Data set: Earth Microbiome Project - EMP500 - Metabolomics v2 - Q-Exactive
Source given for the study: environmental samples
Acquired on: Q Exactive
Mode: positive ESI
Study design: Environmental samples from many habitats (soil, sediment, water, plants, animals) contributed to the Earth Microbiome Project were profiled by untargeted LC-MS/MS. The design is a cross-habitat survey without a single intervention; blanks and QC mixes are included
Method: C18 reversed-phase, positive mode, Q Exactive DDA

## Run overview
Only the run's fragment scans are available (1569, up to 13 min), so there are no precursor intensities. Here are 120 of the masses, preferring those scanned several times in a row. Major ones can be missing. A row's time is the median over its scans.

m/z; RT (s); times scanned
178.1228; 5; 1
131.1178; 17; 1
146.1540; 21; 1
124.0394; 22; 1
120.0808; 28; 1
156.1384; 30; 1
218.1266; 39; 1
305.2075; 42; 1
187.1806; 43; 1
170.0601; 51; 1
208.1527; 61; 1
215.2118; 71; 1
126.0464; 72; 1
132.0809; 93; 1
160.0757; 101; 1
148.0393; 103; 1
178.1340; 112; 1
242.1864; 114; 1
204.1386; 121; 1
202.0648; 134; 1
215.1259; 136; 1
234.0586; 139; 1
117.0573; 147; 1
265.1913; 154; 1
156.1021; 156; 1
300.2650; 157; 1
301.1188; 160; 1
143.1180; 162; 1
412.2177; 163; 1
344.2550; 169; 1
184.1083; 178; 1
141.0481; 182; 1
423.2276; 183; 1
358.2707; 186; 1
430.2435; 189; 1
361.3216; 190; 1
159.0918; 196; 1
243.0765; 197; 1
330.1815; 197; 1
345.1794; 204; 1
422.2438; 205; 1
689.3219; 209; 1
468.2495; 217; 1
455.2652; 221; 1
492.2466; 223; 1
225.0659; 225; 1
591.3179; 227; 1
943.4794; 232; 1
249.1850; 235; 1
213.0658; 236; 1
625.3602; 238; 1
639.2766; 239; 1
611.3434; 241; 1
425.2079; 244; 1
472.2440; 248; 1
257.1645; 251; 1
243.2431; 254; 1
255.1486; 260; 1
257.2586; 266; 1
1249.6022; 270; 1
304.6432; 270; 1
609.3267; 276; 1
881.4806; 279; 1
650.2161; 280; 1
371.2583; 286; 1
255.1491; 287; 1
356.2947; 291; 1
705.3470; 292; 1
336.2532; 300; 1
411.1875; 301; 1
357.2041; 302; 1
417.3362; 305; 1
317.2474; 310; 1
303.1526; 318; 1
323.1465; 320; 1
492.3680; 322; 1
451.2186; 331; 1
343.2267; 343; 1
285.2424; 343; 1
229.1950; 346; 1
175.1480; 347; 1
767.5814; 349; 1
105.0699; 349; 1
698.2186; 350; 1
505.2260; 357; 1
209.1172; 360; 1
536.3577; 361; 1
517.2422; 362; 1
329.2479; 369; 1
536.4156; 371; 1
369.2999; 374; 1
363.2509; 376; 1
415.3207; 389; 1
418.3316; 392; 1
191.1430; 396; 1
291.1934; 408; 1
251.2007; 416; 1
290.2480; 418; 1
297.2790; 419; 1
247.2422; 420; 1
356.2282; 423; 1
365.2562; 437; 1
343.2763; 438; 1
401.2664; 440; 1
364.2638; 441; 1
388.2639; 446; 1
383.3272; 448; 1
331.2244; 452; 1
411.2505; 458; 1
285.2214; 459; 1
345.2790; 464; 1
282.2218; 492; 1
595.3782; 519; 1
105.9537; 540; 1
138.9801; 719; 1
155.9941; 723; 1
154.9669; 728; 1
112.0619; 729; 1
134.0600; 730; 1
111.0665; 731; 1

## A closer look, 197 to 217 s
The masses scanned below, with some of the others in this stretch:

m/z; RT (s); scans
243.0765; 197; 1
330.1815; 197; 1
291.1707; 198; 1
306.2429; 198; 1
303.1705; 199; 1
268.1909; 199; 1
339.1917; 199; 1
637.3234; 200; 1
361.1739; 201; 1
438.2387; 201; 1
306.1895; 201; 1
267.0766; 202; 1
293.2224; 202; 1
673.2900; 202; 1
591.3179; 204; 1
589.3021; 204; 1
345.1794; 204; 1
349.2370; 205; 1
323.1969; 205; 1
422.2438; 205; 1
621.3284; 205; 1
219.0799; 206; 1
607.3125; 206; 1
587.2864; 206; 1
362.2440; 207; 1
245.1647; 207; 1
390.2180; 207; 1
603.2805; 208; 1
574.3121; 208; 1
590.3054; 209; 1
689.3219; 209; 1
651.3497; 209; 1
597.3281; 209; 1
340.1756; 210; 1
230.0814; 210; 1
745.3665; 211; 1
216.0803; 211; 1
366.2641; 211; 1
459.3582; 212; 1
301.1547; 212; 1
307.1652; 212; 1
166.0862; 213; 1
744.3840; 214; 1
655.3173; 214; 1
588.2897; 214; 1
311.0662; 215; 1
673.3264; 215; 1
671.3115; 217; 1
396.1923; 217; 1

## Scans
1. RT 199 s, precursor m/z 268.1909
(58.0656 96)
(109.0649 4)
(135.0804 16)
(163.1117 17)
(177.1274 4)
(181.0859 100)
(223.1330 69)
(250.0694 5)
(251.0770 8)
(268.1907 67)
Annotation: Composition C15H26NO3+; not identified further. (p = 0.98).
Assigned peaks: 58.0656 C3H8N+; 135.0804 C9H11O+ (loss of C6H15NO2); 163.1117 C11H15O+ (loss of C4H11NO2); 177.1274 C12H17O+ (loss of C3H9NO2); 181.0859 C10H13O3+ (loss of C5H13N); 223.1330 C13H19O3+ (loss of C2H7N); 268.1907 C15H26NO3+ precursor

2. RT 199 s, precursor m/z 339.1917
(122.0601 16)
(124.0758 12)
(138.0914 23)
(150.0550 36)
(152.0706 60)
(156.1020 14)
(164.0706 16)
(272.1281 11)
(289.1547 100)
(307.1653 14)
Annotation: Ion C17H27N2O5+; neutral C17H26N2O5, RDBE 6; structure open.
Assigned peaks: 122.0601 C7H8NO+; 124.0758 C7H10NO+; 138.0914 C8H12NO+; 150.0550 C8H8NO2+ (loss of C9H19NO3); 152.0706 C8H10NO2+ (loss of C9H17NO3); 156.1020 C8H14NO2+ (loss of C9H13NO3); 164.0706 C9H10NO2+ (loss of C8H17NO3); 272.1281 C16H18NO3+; 289.1547 C16H21N2O3+; 307.1653 C16H23N2O4+ (loss of CH4O)

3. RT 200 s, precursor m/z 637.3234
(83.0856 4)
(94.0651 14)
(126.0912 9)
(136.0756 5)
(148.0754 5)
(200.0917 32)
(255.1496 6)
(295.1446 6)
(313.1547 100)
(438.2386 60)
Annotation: Tentative formulas, best first: C34H45N4O8+, score 0.14. Small ions: 126.0912 C7H12NO+, 94.0651 C6H8N+.

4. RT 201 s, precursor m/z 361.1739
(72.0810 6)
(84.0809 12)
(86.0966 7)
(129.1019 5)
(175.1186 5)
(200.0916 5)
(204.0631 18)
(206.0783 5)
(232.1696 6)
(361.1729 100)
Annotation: Small ions: 129.1019 C6H13N2O+, 86.0966 C5H12N+, 84.0809 C5H10N+, 72.0810 C4H10N+. Often a marker: 86.0966 (leucine or isoleucine immonium), 84.0809 (lysine or pipecolate immonium); isomers are possible.

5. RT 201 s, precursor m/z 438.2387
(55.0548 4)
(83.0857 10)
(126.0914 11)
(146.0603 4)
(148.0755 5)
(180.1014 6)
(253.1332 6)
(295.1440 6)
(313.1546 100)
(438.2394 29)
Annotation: Tentative composition C25H32N3O4+. (p = 0.82).
Assigned peaks: 83.0857 C6H11+; 126.0914 C7H12NO+; 148.0755 C9H10NO+; 180.1014 C10H14NO2+; 253.1332 C16H17N2O+ (loss of C9H15NO3); 295.1440 C18H19N2O2+ (loss of C7H13NO2); 313.1546 C18H21N2O3+ (loss of C7H11NO); 438.2394 C25H32N3O4+ precursor

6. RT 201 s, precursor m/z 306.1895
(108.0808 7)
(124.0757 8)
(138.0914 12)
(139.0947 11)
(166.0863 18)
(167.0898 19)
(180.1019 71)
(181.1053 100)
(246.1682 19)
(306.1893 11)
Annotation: Precursor loses C2H4O2 to 246.1682. Small ions: 138.0914 C8H12NO+, 124.0757 C7H10NO+, 108.0808 C7H10N+.

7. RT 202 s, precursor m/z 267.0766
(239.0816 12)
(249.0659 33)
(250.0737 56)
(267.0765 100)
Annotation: Likely formula C15H10N2O3 ([M+H]+, ion C15H11N2O3+). (p = 0.97).
Candidates for C15H10N2O3 [M+H]+, with the chance of each: 4% COc1ccc2c3cc[n+]([O-])c4ccc(=O)n(c2c1)c34; 4% 2,12-dihydroxybenzimidazolo[2,1-a]isoquinolin-3-one, O=c1cc2ccn3c4ccccc4n(O)c3c-2cc1O; 3% [O-][n+]1c2c(O)cccc2cc2c1c1ccccc1n2O (in silico); 89% other
Assigned peaks: 239.0816 C14H11N2O2+ (loss of CO); 249.0659 C15H9N2O2+ (loss of H2O); 250.0737 C15H10N2O2+•; 267.0765 C15H11N2O3+ precursor

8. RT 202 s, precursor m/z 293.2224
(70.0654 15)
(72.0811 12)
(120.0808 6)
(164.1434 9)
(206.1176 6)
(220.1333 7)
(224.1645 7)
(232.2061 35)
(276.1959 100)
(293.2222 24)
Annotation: Likely formula C17H28N2O2 ([M+H]+, ion C17H29N2O2+). (p = 0.83).
Assigned peaks: 70.0654 C4H8N+; 72.0811 C4H10N+; 120.0808 C8H10N+ (loss of C9H19NO2); 164.1434 C11H18N+ (loss of C6H11NO2); 206.1176 C12H16NO2+ (loss of C5H13N); 220.1333 C13H18NO2+ (loss of C4H11N); 224.1645 C13H22NO2+ (loss of C4H7N); 232.2061 C16H26N+ (loss of CH3NO2); 276.1959 C17H26NO2+ (loss of NH3); 293.2222 C17H29N2O2+ precursor

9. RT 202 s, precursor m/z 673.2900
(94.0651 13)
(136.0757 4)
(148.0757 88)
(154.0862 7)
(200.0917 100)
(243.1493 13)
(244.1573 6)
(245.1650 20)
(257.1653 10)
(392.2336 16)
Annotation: Tentative formulas, best first: C33H45N4O9S+, score 0.14. Small ions: 154.0862 C8H12NO2+, 94.0651 C6H8N+.

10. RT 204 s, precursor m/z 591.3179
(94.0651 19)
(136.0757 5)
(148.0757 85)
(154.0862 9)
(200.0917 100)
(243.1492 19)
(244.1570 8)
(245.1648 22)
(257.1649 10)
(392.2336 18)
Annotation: Likely formula C33H42N4O6 ([M+H]+, ion C33H43N4O6+). (p = 0.71).
Assigned peaks: 94.0651 C6H8N+; 136.0757 C8H10NO+; 148.0757 C9H10NO+; 154.0862 C8H12NO2+; 200.0917 C9H14NO4+; 243.1492 C15H19N2O+; 245.1648 C15H21N2O+; 257.1649 C16H21N2O+; 392.2336 C24H30N3O2+ (loss of C9H13NO4)

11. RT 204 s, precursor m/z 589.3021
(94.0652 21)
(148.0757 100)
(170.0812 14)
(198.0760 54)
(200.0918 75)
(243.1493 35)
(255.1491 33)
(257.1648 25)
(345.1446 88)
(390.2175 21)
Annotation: [M+H]+ of C33H40N4O6; a weak lead is C=CC1=C(C)C(=O)NC1Cc1[nH]c(Cc2[nH]c3c(c2C)C(=O)CC3=C2NC(C(=O)O)C(C)C2CCC(=O)O)c(CC)c1C or something close to it. (p = 0.51). Likely class: Tetrapyrroles and derivatives.
Candidates for C33H40N4O6 [M+H]+, with the chance of each: 22% C=CC1=C(C)C(=O)NC1Cc1[nH]c(Cc2[nH]c3c(c2C)C(=O)CC3=C2NC(C(=O)O)C(C)C2CCC(=O)O)c(CC)c1C; 4% C=CC1=C(C)C(=O)NC1Cc1[nH]c(Cc2[nH]c3c(c2C)C(=O)CC3=C2NC(CC(=O)O)C(C)C2CC(=O)O)c(CC)c1C; 74% other
Assigned peaks: 94.0652 C6H8N+; 148.0757 C9H10NO+; 170.0812 C8H12NO3+; 198.0760 C9H12NO4+; 200.0918 C9H14NO4+; 243.1493 C15H19N2O+; 255.1491 C16H19N2O+; 257.1648 C16H21N2O+; 345.1446 C18H21N2O5+; 390.2175 C24H28N3O2+ (loss of C9H13NO4)

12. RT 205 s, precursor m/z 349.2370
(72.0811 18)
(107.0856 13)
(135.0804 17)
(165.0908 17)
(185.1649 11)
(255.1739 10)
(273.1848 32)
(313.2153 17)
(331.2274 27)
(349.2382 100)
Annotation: Precursor loses H2O to 331.2274, 2 H2O to 313.2153. Small ions: 135.0804 C9H11O+, 107.0856 C8H11+, 72.0811 C4H10N+.

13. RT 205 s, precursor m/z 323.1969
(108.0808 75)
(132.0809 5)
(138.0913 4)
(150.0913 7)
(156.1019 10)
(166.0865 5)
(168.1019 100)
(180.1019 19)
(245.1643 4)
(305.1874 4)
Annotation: Tentative composition C17H27N2O4+. (p = 0.64).
Assigned peaks: 108.0808 C7H10N+; 132.0809 C9H10N+ (loss of C8H17NO4); 150.0913 C9H12NO+ (loss of C8H15NO3); 156.1019 C8H14NO2+ (loss of C9H13NO2); 166.0865 C9H12NO2+ (loss of C8H15NO2); 168.1019 C9H14NO2+ (loss of C8H13NO2); 180.1019 C10H14NO2+ (loss of C7H13NO2)

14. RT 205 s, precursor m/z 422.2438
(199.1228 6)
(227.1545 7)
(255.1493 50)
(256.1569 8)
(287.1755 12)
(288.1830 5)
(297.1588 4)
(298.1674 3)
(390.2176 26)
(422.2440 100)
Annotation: Composition C25H32N3O3+; not identified further. (p = 0.99).
Assigned peaks: 199.1228 C13H15N2+; 227.1545 C15H19N2+ (loss of C10H13NO3); 255.1493 C16H19N2O+ (loss of C9H13NO2); 256.1569 C16H20N2O+•; 287.1755 C17H23N2O2+ (loss of C8H9NO); 288.1830 C17H24N2O2+•; 390.2176 C24H28N3O2+ (loss of CH4O); 422.2440 C25H32N3O3+ precursor

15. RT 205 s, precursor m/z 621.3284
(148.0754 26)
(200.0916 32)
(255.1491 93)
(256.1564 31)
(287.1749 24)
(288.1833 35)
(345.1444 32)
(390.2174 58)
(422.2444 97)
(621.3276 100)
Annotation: Tentative composition C34H45N4O7+. This spectrum alone may not be enough to confirm it. (p = 0.54).
Assigned peaks: 148.0754 C9H10NO+; 200.0916 C9H14NO4+; 255.1491 C16H19N2O+; 256.1564 C16H20N2O+•; 287.1749 C17H23N2O2+; 288.1833 C17H24N2O2+•; 345.1444 C18H21N2O5+; 390.2174 C24H28N3O2+; 422.2444 C25H32N3O3+ (loss of C9H13NO4); 621.3276 C34H45N4O7+ precursor

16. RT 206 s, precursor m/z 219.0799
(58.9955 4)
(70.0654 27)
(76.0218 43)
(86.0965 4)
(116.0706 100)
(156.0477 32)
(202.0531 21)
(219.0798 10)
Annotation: Likely Cysteinyl-Proline, NC(CS)C(=O)N1CCCC1C(=O)O or a close isomer (C8H14N2O3S, [M+H]+). (p = 0.72). Likely class: Carboxylic acids and derivatives.
Assigned peaks: 58.9955 C2H3S+ (loss of C6H12N2O3); 70.0654 C4H8N+ (loss of C4H7NO3S); 76.0218 C2H6NS+ (loss of C6H9NO3); 116.0706 C5H10NO2+ (loss of C3H5NOS); 156.0477 C7H10NOS+ (loss of CH5NO2); 202.0531 C8H12NO3S+ (loss of NH3); 219.0798 C8H15N2O3S+ precursor

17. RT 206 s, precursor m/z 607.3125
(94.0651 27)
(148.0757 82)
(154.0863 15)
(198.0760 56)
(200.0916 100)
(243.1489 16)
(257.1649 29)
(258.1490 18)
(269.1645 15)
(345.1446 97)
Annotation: [M+H]+ of C33H42N4O7; a weak lead is C=CC1=C(C)C(Cc2[nH]c(Cc3[nH]c(C=C4NC(=O)C(C)C4CC)c(C)c3CC(O)C(=O)O)c(CCC(=O)O)c2C)NC1=O or something close to it. (p = 0.51).
Assigned peaks: 94.0651 C6H8N+; 148.0757 C9H10NO+; 154.0863 C8H12NO2+; 198.0760 C9H12NO4+; 200.0916 C9H14NO4+; 243.1489 C15H19N2O+; 257.1649 C16H21N2O+; 258.1490 C16H20NO2+; 269.1645 C17H21N2O+; 345.1446 C18H21N2O5+

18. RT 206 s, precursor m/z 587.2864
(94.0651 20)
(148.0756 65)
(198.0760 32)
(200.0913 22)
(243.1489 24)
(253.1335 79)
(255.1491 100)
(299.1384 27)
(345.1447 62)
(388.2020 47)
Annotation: Likely formula C33H38N4O6 ([M+H]+, ion C33H39N4O6+). (p = 0.93).
Assigned peaks: 94.0651 C6H8N+; 148.0756 C9H10NO+; 198.0760 C9H12NO4+; 200.0913 C9H14NO4+; 243.1489 C15H19N2O+; 253.1335 C16H17N2O+; 255.1491 C16H19N2O+; 299.1384 C17H19N2O3+; 345.1447 C18H21N2O5+; 388.2020 C24H26N3O2+ (loss of C9H13NO4)

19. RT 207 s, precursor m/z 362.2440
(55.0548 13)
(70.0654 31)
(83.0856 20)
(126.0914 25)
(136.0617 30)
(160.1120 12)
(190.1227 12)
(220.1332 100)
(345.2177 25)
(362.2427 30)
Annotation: Tentative composition C20H32N3O3+. (p = 0.76).
Assigned peaks: 55.0548 C4H7+; 70.0654 C4H8N+; 83.0856 C6H11+; 126.0914 C7H12NO+; 160.1120 C11H14N+; 190.1227 C12H16NO+ (loss of C8H16N2O2); 220.1332 C13H18NO2+ (loss of C7H14N2O); 345.2177 C20H29N2O3+ (loss of NH3); 362.2427 C20H32N3O3+ precursor

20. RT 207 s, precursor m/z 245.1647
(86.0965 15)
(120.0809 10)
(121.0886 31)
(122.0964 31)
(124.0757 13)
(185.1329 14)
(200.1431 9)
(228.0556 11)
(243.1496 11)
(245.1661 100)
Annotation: Composition C15H21N2O+; not identified further. A better scan would help confirm this. (p = 0.92).
Assigned peaks: 86.0965 C5H12N+ (loss of C10H9NO); 120.0809 C8H10N+ (loss of C7H11NO); 121.0886 C8H11N+•; 122.0964 C8H12N+ (loss of C7H9NO); 124.0757 C7H10NO+ (loss of C8H11N); 185.1329 C14H17+ (loss of CH4N2O); 200.1431 C14H18N+ (loss of CH3NO); 245.1661 C15H21N2O+ precursor

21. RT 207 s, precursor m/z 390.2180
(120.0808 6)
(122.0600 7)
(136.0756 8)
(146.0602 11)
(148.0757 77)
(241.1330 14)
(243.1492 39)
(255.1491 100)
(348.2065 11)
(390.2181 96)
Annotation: Composition C24H28N3O2+; not identified further. A better scan would help confirm this. (p = 0.93).
Assigned peaks: 120.0808 C8H10N+; 122.0600 C7H8NO+; 136.0756 C8H10NO+; 146.0602 C9H8NO+; 148.0757 C9H10NO+; 241.1330 C15H17N2O+ (loss of C9H11NO); 243.1492 C15H19N2O+ (loss of C9H9NO); 255.1491 C16H19N2O+ (loss of C8H9NO); 348.2065 C22H26N3O+ (loss of C2H2O); 390.2181 C24H28N3O2+ precursor

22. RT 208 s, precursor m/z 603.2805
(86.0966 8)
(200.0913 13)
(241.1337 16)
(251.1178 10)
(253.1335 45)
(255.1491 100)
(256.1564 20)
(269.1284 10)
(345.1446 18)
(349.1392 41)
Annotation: Small ions: 86.0966 C5H12N+.

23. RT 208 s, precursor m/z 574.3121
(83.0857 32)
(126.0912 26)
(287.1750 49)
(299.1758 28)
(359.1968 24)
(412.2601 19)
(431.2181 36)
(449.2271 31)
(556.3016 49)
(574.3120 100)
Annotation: Tentative composition C30H44N3O8+. (p = 0.54).
Assigned peaks: 83.0857 C6H11+; 126.0912 C7H12NO+; 287.1750 C17H23N2O2+; 299.1758 C18H23N2O2+; 359.1968 C20H27N2O4+; 412.2601 C24H34N3O3+ (loss of C6H10O5); 431.2181 C23H31N2O6+ (loss of C7H13NO2); 449.2271 C23H33N2O7+ (loss of C7H11NO); 556.3016 C30H42N3O7+ (loss of H2O); 574.3120 C30H44N3O8+ precursor

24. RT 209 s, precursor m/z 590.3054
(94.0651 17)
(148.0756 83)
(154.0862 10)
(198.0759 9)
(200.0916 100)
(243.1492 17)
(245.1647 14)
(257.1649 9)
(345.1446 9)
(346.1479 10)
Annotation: Likely formula C33H40N4O6 ([M+H]+, ion C33H41N4O6+). The selected precursor is its M+1 isotope peak. (p = 0.84)

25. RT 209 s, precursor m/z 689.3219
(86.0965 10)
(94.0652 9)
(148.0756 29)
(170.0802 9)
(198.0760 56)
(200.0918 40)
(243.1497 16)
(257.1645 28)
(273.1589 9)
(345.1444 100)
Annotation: Tentative formulas, best first: C42H45N2O7+, score 0.17. Small ions: 94.0652 C6H8N+, 86.0965 C5H12N+.

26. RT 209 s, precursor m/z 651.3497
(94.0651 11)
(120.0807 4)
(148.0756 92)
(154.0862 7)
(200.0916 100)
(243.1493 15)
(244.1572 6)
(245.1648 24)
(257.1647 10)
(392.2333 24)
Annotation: Small ions: 154.0862 C8H12NO2+, 94.0651 C6H8N+.

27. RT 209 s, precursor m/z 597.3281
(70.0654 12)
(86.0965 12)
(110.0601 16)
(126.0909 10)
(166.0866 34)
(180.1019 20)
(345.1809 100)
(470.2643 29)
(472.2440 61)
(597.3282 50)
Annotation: Tentative formulas, best first: C32H45N4O7+, score 0.15. Small ions: 166.0866 C9H12NO2+, 126.0909 C7H12NO+, 110.0601 C6H8NO+, 86.0965 C5H12N+, 70.0654 C4H8N+.

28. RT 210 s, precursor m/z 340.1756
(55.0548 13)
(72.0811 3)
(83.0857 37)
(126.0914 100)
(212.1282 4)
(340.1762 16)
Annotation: Tentative composition C17H26NO6+. (p = 0.86).
Assigned peaks: 55.0548 C4H7+; 83.0857 C6H11+; 126.0914 C7H12NO+; 212.1282 C11H18NO3+ (loss of C6H8O3); 340.1762 C17H26NO6+ precursor

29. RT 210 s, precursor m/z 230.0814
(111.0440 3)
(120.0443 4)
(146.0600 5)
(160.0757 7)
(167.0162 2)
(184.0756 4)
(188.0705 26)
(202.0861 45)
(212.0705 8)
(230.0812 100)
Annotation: Composition C13H12NO3+; not identified further. (p = 0.99).
Assigned peaks: 111.0440 C6H7O2+ (loss of C7H5NO); 120.0443 C7H6NO+ (loss of C6H6O2); 146.0600 C9H8NO+ (loss of C4H4O2); 160.0757 C10H10NO+ (loss of C3H2O2); 184.0756 C12H10NO+ (loss of CH2O2); 188.0705 C11H10NO2+ (loss of C2H2O); 202.0861 C12H12NO2+ (loss of CO); 212.0705 C13H10NO2+ (loss of H2O); 230.0812 C13H12NO3+ precursor

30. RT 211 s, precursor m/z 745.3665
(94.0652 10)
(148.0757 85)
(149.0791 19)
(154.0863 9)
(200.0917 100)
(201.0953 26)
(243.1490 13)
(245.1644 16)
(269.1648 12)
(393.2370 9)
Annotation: Small ions: 154.0863 C8H12NO2+, 94.0652 C6H8N+.

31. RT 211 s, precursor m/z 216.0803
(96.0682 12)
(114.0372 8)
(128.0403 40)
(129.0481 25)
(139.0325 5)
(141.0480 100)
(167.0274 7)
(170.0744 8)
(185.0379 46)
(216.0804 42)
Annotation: Tentatively Ovothiol B, CNC(Cc1c(S)ncn1C)C(=O)O (C8H13N3O2S, [M+H]+). (p = 0.56).
Candidates for C8H13N3O2S [M+H]+, with the chance of each: 56% Ovothiol B, CNC(Cc1c(S)ncn1C)C(=O)O; 44% other
Assigned peaks: 114.0372 C5H8NS+ (loss of C3H6N2O2); 129.0481 C5H9N2S+ (loss of C3H5NO2); 139.0325 C6H7N2S+ (loss of C2H7NO2); 141.0480 C6H9N2S+ (loss of C2H5NO2); 167.0274 C7H7N2OS+; 170.0744 C7H12N3S+ (loss of CH2O2); 185.0379 C7H9N2O2S+ (loss of CH5N); 216.0804 C8H14N3O2S+ precursor

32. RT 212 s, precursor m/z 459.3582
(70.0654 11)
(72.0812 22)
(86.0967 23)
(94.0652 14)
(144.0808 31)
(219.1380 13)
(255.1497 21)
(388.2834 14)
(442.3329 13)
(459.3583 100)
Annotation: Tentative composition C28H47N2O3+. (p = 0.71).
Assigned peaks: 70.0654 C4H8N+; 72.0812 C4H10N+; 86.0967 C5H12N+; 94.0652 C6H8N+; 144.0808 C10H10N+; 219.1380 C14H19O2+; 442.3329 C28H44NO3+ (loss of NH3); 459.3583 C28H47N2O3+ precursor

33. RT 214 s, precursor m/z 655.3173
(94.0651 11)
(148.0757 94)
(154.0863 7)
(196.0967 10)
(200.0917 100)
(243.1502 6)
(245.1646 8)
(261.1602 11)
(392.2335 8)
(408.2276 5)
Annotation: Small ions: 154.0863 C8H12NO2+, 94.0651 C6H8N+.

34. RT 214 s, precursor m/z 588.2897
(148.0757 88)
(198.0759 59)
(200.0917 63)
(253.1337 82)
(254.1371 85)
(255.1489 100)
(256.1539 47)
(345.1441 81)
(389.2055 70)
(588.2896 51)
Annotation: Tentative composition C33H39N4O6+. The selected precursor is its M+1 isotope peak. (p = 0.70)

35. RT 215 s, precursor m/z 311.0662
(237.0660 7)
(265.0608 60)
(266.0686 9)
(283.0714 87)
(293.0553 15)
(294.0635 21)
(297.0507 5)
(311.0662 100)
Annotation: Likely formula C16H10N2O5 ([M+H]+, ion C16H11N2O5+). (p = 0.84).
Assigned peaks: 237.0660 C14H9N2O2+ (loss of C2H2O3); 265.0608 C15H9N2O3+ (loss of CH2O2); 266.0686 C15H10N2O3+•; 283.0714 C15H11N2O4+ (loss of CO); 293.0553 C16H9N2O4+ (loss of H2O); 294.0635 C16H10N2O4+•; 297.0507 C15H9N2O5+ (loss of CH2); 311.0662 C16H11N2O5+ precursor

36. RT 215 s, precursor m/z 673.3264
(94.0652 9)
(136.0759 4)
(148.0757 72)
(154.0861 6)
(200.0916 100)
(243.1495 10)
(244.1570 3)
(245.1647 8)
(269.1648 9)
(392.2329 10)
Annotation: Tentative formulas, best first: C34H49N4O8S+, score 0.13. Small ions: 154.0861 C8H12NO2+, 94.0652 C6H8N+.

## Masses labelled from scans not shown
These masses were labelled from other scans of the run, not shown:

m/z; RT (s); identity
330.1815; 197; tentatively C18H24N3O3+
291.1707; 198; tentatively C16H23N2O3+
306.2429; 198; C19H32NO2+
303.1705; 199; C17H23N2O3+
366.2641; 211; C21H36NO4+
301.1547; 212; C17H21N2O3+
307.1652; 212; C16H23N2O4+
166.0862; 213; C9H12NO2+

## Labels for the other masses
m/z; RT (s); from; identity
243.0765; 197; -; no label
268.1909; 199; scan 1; C15H26NO3+
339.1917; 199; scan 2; C17H27N2O5+
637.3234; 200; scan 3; no label
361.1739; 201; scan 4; no label
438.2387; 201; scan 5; tentatively C25H32N3O4+
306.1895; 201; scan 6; no label
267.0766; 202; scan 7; probably C15H10N2O3 [M+H]+
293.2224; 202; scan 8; probably C17H28N2O2 [M+H]+
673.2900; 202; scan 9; no label
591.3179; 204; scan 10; probably C33H42N4O6 [M+H]+
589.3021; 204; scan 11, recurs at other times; tentatively C=CC1=C(C)C(=O)NC1Cc1[nH]c(Cc2[nH]c3c(c2C)C(=O)CC3=C2NC(C(=O)O)C(C)C2CCC(=O)O)c(CC)c1C or an isomer, C33H40N4O6 [M+H]+ (perhaps background, or a peak's tail)
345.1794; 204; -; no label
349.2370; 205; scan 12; no label
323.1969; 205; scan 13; tentatively C17H27N2O4+
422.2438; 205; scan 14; C25H32N3O3+
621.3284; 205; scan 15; tentatively C34H45N4O7+
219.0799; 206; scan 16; likely Cysteinyl-Proline or an isomer, C8H14N2O3S [M+H]+
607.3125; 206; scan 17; tentatively C=CC1=C(C)C(Cc2[nH]c(Cc3[nH]c(C=C4NC(=O)C(C)C4CC)c(C)c3CC(O)C(=O)O)c(CCC(=O)O)c2C)NC1=O or an isomer, C33H42N4O7 [M+H]+
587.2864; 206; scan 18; probably C33H38N4O6 [M+H]+
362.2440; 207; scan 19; tentatively C20H32N3O3+
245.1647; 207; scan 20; probably C15H21N2O+
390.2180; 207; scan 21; probably C24H28N3O2+
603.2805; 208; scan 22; no label
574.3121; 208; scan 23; tentatively C30H44N3O8+
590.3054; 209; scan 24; perhaps an isotope peak of C33H41N4O6+
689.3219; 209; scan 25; no label
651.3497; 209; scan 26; no label
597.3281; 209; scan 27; no label
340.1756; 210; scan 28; tentatively C17H26NO6+
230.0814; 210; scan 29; C13H12NO3+
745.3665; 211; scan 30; no label
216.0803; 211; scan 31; tentatively Ovothiol B, C8H13N3O2S [M+H]+
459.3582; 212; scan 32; tentatively C28H47N2O3+
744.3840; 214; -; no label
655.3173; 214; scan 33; no label
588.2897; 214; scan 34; perhaps an isotope peak of C33H39N4O6+
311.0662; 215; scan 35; probably C16H10N2O5 [M+H]+
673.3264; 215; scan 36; no label
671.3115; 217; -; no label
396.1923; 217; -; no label